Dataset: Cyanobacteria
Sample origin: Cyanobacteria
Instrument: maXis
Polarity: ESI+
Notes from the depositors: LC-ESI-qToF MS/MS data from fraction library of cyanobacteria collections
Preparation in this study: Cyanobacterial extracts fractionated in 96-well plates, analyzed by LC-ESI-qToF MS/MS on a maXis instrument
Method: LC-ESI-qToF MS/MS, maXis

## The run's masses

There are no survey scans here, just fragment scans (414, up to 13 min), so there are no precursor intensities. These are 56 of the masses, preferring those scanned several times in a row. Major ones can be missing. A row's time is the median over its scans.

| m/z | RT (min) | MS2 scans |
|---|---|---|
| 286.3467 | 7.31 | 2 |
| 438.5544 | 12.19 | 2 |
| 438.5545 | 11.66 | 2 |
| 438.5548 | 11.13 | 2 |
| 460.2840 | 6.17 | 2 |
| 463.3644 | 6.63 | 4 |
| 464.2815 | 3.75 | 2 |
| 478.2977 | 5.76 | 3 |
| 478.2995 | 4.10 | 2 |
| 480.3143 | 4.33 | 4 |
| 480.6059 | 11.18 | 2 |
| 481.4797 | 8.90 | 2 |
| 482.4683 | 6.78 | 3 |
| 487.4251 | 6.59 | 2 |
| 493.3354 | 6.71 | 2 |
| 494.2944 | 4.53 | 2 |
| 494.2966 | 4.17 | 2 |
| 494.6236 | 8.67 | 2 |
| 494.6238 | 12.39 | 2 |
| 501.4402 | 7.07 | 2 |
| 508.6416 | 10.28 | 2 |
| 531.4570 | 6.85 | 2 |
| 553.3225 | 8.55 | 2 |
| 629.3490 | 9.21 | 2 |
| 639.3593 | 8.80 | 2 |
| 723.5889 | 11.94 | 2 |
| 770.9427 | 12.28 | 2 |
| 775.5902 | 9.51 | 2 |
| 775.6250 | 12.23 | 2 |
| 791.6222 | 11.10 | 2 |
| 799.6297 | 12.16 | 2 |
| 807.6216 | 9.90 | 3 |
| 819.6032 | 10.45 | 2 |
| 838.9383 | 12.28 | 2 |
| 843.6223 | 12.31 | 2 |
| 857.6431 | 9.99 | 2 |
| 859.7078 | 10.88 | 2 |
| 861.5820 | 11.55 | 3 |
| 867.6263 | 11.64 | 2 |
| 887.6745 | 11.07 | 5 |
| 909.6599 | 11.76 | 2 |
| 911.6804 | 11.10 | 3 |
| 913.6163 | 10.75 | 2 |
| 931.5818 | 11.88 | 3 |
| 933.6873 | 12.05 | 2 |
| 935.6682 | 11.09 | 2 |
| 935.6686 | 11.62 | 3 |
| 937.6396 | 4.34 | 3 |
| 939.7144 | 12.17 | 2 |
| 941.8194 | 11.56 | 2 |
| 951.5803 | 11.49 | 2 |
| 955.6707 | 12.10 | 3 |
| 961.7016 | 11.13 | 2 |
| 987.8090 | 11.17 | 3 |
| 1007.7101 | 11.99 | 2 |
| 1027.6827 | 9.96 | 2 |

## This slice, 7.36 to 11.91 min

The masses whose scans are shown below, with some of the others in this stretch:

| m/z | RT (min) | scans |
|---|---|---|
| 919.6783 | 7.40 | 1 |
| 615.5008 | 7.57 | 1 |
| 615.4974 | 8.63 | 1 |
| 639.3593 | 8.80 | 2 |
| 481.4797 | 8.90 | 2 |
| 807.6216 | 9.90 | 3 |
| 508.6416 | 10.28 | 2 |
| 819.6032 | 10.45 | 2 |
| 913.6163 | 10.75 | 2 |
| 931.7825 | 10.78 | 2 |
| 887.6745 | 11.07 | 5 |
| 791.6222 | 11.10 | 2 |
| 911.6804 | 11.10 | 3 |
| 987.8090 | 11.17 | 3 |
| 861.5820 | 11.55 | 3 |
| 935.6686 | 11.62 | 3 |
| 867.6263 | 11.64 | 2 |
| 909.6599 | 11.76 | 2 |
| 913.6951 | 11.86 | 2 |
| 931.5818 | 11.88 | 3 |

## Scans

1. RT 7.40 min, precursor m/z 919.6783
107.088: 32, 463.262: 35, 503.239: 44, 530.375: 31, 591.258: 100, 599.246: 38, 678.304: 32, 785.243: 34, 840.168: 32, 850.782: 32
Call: Best ion formula, uncertain: C48H96NaO14+. Another ion of the same compound would help confirm this.

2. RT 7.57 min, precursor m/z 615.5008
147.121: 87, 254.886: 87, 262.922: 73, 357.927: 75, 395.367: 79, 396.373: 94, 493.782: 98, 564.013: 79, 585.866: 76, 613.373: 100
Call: Best ion formula, uncertain: C37H68NaO5+. Another ion of the same compound would help confirm this.

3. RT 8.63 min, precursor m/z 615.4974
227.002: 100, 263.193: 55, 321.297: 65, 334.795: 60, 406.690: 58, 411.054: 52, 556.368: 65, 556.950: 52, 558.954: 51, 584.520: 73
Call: Best ion formula, uncertain: C37H68NaO5+. Another ion of the same compound would help confirm this.

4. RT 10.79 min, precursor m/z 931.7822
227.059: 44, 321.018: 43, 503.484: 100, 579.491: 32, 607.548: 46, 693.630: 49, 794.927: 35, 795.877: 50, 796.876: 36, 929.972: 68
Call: Best ion formula, uncertain: C59H104NaO6+. Another ion of the same compound would help confirm this.

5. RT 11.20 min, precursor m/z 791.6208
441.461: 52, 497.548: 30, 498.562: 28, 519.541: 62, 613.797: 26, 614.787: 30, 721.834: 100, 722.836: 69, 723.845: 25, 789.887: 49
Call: Best ion formula, uncertain: C50H80N4NaO2+. Another ion of the same compound would help confirm this. Much of the strong signal is not assigned to this ion.

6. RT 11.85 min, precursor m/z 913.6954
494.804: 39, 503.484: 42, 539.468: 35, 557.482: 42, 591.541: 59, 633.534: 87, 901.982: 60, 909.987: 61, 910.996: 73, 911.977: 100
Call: Best ion formula, uncertain: C48H98NO14+. The selected precursor is its M+1 isotope peak.

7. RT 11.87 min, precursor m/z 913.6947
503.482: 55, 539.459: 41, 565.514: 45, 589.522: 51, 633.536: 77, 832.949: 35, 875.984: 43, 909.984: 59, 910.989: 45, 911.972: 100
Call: Best ion formula, uncertain: C48H98NO14+. The selected precursor is its M+1 isotope peak.

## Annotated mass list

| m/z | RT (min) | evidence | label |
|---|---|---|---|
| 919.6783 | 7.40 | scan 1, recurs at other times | tentatively C48H96NaO14+ (perhaps background, or a peak's tail) |
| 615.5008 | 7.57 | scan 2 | tentatively C37H68NaO5+ |
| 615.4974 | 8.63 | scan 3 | tentatively C37H68NaO5+ |
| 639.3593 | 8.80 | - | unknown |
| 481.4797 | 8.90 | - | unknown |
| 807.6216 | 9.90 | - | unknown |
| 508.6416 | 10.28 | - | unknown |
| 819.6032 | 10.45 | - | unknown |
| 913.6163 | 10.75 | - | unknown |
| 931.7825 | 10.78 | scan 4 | tentatively C59H104NaO6+ |
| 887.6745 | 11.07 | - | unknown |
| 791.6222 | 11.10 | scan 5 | tentatively C50H80N4NaO2+ (the spectrum may be mixed) |
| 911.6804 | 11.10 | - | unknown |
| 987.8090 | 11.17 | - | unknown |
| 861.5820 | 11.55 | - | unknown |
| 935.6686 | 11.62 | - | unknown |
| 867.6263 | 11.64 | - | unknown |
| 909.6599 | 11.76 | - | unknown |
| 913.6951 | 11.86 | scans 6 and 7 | perhaps an isotope peak of C48H98NO14+ |
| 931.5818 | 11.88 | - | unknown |